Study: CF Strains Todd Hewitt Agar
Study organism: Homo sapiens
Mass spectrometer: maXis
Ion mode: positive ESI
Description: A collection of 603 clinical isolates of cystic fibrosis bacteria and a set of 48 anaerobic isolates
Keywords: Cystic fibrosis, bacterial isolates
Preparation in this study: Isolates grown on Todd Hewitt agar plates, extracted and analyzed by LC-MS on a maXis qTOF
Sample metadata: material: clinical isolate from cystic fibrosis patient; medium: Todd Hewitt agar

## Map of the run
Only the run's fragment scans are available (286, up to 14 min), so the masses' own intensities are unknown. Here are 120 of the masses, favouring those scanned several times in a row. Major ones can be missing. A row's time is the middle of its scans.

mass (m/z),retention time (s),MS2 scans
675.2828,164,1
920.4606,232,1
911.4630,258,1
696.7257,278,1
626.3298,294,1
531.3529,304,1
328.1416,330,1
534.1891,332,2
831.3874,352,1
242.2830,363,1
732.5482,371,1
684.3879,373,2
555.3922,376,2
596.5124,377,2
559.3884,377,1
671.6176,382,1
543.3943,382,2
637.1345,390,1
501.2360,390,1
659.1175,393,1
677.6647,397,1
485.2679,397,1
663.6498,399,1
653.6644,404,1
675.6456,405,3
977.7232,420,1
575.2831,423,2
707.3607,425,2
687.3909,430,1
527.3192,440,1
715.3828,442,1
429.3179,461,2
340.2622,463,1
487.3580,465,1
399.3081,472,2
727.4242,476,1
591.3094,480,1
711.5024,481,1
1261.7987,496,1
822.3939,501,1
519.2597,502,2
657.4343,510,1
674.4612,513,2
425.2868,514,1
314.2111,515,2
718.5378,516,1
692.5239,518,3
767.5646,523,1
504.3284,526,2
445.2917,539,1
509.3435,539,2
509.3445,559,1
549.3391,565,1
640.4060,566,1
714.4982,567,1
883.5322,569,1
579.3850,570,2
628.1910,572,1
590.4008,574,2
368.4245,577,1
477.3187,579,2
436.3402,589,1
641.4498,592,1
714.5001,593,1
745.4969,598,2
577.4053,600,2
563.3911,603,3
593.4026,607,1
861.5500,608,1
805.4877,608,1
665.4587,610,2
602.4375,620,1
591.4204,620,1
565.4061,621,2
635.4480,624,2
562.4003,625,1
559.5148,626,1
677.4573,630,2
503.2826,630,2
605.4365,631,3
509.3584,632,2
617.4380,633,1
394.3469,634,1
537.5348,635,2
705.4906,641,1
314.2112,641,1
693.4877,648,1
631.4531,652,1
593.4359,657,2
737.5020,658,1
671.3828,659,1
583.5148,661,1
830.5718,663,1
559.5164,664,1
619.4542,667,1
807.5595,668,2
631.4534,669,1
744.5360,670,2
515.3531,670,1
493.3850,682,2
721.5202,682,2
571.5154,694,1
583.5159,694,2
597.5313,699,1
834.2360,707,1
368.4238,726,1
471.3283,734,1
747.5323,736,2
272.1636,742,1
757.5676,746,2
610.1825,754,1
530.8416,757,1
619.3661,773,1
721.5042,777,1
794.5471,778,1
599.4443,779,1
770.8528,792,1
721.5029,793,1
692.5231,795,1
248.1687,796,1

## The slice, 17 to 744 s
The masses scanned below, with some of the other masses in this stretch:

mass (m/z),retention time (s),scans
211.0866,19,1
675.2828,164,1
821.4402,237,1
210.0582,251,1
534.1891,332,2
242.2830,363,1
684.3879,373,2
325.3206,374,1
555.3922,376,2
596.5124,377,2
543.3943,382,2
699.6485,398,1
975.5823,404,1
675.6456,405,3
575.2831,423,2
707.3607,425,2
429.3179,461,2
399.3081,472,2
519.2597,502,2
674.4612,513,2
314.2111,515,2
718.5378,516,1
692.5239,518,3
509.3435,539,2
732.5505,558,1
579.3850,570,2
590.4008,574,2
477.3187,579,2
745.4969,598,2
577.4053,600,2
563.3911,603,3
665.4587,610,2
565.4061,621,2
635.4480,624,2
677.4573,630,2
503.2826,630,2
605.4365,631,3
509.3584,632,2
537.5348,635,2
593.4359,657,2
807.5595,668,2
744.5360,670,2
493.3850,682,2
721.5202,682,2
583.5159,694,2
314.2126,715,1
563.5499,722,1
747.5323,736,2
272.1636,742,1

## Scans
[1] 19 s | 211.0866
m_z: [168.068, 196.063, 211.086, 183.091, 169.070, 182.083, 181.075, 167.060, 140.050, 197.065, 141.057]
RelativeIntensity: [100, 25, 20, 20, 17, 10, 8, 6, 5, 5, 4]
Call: [M+H]+, C13H10N2O, n1(C)c2cccc(=O)c-2nc2ccccc21, Pyocyanin [level 2].
Annotated peaks:
- 140.050 = C10H6N+ loss of C3H5NO
- 167.060 = C11H7N2+ loss of C2H4O
- 181.075 = C12H9N2+ loss of CH2O
- 183.091 = C12H11N2+ loss of CO
- 211.086 = precursor

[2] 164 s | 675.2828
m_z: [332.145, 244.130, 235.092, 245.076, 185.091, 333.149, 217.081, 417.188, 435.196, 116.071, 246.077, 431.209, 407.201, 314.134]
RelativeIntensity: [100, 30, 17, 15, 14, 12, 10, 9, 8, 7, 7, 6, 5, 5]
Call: Ion C27H43N6O14+, likely [M+H]+ of C27H42N6O14; structure open.
Annotated peaks:
- 116.071 = C5H10NO2+
- 185.091 = C8H13N2O3+
- 244.130 = C10H18N3O4+
- 314.134 = C13H20N3O6+

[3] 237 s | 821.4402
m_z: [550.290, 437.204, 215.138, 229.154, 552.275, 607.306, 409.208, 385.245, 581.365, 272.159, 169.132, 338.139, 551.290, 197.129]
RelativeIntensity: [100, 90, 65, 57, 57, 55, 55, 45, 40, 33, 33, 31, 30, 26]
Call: Ion C38H61N8O12+, likely [M+H]+ of C38H60N8O12; structure open. A better scan would help confirm this.
Chance of each structure for C38H60N8O12 [M+H]+:
- CC(C)CC(NC(=O)C(NC(=O)C1CCCN1C(=O)C(CCC(=O)O)NC(=O)C1CCC(=O)N1)C(C)C)C(=O)NCC(=O)N1CCCC1C(=O)NC(C(=O)O)C(C)C (in silico) 0.16
- not listed 0.84
Annotated peaks:
- 197.129 = C10H17N2O2+
- 215.138 = C10H19N2O3+
- 229.154 = C11H21N2O3+

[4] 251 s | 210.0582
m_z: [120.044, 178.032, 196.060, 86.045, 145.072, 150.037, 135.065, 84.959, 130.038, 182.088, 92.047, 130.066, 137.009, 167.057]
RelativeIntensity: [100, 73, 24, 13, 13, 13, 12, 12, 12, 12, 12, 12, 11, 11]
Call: Ion C10H12NO2S+, likely [M+H]+ of C10H11NO2S; structure open.
Annotated peaks:
- 120.044 = C7H6NO+ loss of C3H6OS
- 150.037 = C8H8NS+ loss of C2H4O2
- 178.032 = C9H8NOS+ loss of CH4O

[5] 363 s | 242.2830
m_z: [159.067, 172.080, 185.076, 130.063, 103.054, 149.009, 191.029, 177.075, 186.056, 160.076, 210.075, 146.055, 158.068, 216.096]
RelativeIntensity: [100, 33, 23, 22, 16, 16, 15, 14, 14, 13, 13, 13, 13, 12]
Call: Composition C16H36N+; not identified further. A better scan would help confirm this. Some main peaks are unassigned, so the spectrum may be mixed.

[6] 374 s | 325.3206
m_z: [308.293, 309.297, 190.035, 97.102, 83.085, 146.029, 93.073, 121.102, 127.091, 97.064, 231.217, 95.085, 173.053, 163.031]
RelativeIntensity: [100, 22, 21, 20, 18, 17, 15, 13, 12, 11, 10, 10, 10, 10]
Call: Ion C20H41N2O+, likely [M+H]+ of C20H40N2O; structure open.
Annotated peaks:
- 83.085 = C6H11+
- 95.085 = C7H11+
- 97.064 = C6H9O+
- 121.102 = C9H13+
- 308.293 = C20H38NO+ loss of NH3

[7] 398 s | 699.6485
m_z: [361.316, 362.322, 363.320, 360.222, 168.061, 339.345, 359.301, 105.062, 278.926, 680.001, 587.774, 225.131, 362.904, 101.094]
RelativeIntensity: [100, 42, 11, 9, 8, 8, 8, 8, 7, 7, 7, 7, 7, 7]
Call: Best ion formula, uncertain: C42H84N4NaO2+. Another ion of the same compound would help confirm this.
Annotated peaks:
- 225.131 = C8H18N4NaO2+
- 339.345 = C20H43N4+
- 359.301 = C21H40N2NaO+
- 361.316 = C21H42N2NaO+
- 363.320 = C22H44NaO2+

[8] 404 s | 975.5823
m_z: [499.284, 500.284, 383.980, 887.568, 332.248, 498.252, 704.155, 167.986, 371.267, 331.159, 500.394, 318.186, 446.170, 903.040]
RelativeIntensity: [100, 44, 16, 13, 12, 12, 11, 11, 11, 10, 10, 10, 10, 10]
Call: Ion C48H88NaO18+, likely [2M+Na]+ of C24H44O9; structure open. Another ion of the same compound would help confirm this.
Annotated peaks:
- 331.159 = C12H27O10+

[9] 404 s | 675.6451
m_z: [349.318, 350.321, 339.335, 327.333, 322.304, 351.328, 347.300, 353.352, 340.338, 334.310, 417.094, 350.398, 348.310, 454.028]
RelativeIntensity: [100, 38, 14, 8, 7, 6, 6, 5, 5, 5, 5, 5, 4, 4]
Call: Best ion formula, uncertain: C40H84N4NaO2+. Another ion of the same compound would help confirm this.
Annotated peaks:
- 334.310 = C22H40NO+
- 339.335 = C21H43N2O+
- 347.300 = C20H40N2NaO+
- 353.352 = C22H45N2O+

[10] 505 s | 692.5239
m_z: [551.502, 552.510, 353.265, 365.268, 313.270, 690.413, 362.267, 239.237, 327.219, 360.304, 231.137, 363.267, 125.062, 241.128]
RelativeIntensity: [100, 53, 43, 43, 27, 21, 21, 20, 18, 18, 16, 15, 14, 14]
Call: Fragments are those of a phosphatidylethanolamine. Mass fits PE 32:0, C37H74NO8P, as [M+H]+.
Annotated peaks:
- 231.137 = C15H19O2+
- 239.237 = C16H31O+
- 313.270 = C19H37O3+
- 353.265 = C21H37O4+
- 362.267 = C22H36NO3+
- 365.268 = C22H37O4+
- 551.502 = C35H67O4+

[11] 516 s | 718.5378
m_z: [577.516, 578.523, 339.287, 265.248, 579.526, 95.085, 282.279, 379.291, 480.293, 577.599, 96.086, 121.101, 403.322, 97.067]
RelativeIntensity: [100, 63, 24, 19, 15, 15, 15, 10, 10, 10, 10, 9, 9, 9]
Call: Fragments are those of a phosphatidylethanolamine. Mass fits PE 34:1, C39H76NO8P, as [M+H]+.
Annotated peaks:
- 95.085 = C7H11+
- 121.101 = C9H13+
- 282.279 = C18H36NO+
- 339.287 = C21H39O3+
- 577.516 = C37H69O4+
- 578.523 = C33H73NO4P+

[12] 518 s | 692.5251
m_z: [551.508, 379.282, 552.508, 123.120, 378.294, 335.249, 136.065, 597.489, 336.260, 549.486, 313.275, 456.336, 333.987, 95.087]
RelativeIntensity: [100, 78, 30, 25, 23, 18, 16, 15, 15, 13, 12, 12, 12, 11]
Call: Fragments are those of a phosphatidylethanolamine. Mass fits PE 32:0, C37H74NO8P, as [M+H]+.
Annotated peaks:
- 313.275 = C19H37O3+
- 379.282 = C23H39O4+
- 549.486 = C35H65O4+

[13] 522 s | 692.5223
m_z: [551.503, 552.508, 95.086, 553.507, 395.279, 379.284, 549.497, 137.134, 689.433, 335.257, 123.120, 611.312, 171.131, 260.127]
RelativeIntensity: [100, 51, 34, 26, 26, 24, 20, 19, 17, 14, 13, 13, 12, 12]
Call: Lipid: PE 32:0 (C37H74NO8P, [M+H]+). Only the total of carbons and double bonds is known.
Annotated peaks:
- 95.086 = C7H11+
- 335.257 = C21H35O3+
- 379.284 = C23H39O4+
- 549.497 = C32H70O4P+
- 551.503 = C35H67O4+

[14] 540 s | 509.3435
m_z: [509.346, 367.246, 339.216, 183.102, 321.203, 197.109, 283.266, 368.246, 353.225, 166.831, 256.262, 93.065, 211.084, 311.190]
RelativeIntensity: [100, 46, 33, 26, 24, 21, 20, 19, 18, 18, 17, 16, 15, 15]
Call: No confident match or formula.

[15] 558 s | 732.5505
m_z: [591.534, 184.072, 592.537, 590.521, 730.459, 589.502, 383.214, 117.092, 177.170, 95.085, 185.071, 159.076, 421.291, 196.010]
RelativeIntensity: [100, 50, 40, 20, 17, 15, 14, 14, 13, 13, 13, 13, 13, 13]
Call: Composition C40H79NO8P+; not identified further.
Annotated peaks:
- 95.085 = C7H11+
- 117.092 = C6H13O2+
- 184.072 = C5H15NO4P+
- 590.521 = C34H73NO4P+
- 591.534 = C38H71O4+

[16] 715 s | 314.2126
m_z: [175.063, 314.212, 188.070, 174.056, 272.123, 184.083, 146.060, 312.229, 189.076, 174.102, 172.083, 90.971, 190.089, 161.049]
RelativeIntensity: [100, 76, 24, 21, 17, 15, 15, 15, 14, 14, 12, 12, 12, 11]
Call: Ion C20H28NO2+, likely [M+H]+ of C20H27NO2; structure open.

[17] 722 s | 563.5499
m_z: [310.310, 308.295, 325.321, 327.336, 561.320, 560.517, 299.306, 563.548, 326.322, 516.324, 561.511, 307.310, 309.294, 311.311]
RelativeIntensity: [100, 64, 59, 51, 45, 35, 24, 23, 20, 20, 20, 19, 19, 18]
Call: Ranked ion formulas (unconfirmed): C36H71N2O2+, score 0.23.

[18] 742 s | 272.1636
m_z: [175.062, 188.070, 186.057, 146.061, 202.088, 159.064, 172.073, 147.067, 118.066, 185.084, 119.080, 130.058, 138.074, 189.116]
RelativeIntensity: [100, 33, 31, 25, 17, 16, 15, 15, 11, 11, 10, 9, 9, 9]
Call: Ion C17H22NO2+, likely [M+H]+ of C17H21NO2; structure open.
Annotated peaks:
- 188.070 = C11H10NO2+ loss of C6H12

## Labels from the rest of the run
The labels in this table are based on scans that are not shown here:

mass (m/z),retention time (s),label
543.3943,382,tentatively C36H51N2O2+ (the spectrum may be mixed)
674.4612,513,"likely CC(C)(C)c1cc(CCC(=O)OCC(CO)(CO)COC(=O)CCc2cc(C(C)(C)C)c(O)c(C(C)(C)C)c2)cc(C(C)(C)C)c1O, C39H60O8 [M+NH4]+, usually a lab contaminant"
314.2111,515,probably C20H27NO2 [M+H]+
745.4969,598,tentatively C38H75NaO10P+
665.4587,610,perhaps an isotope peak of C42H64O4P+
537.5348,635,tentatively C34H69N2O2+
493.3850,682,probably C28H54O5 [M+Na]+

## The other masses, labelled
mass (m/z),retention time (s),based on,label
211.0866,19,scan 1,"putatively Pyocyanin, C13H10N2O [M+H]+"
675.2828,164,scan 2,probably C27H42N6O14 [M+H]+
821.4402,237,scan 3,probably C38H60N8O12 [M+H]+
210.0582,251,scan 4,probably C10H11NO2S [M+H]+
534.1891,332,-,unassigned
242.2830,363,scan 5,probably C16H36N+ (the spectrum may be mixed)
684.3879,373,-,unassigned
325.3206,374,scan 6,probably C20H40N2O [M+H]+
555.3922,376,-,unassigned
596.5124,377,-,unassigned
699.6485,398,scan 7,tentatively C42H84N4NaO2+
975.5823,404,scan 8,probably C24H44O9 [2M+Na]+
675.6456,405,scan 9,tentatively C40H84N4NaO2+
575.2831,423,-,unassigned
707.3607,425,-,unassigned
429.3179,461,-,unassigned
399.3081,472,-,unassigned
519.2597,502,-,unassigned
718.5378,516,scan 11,"PE 34:1, C39H76NO8P [M+H]+"
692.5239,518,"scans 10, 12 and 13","PE 32:0, C37H74NO8P [M+H]+"
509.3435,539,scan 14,unassigned
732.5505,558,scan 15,C40H79NO8P+
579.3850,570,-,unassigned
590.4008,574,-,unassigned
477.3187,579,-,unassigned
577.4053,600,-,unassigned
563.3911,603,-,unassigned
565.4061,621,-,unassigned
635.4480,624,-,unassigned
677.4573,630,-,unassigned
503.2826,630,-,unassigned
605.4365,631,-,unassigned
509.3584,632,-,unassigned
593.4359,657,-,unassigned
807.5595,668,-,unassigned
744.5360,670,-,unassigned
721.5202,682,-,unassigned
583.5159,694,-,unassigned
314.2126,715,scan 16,probably C20H27NO2 [M+H]+
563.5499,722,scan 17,unassigned
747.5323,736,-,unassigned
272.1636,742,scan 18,probably C17H21NO2 [M+H]+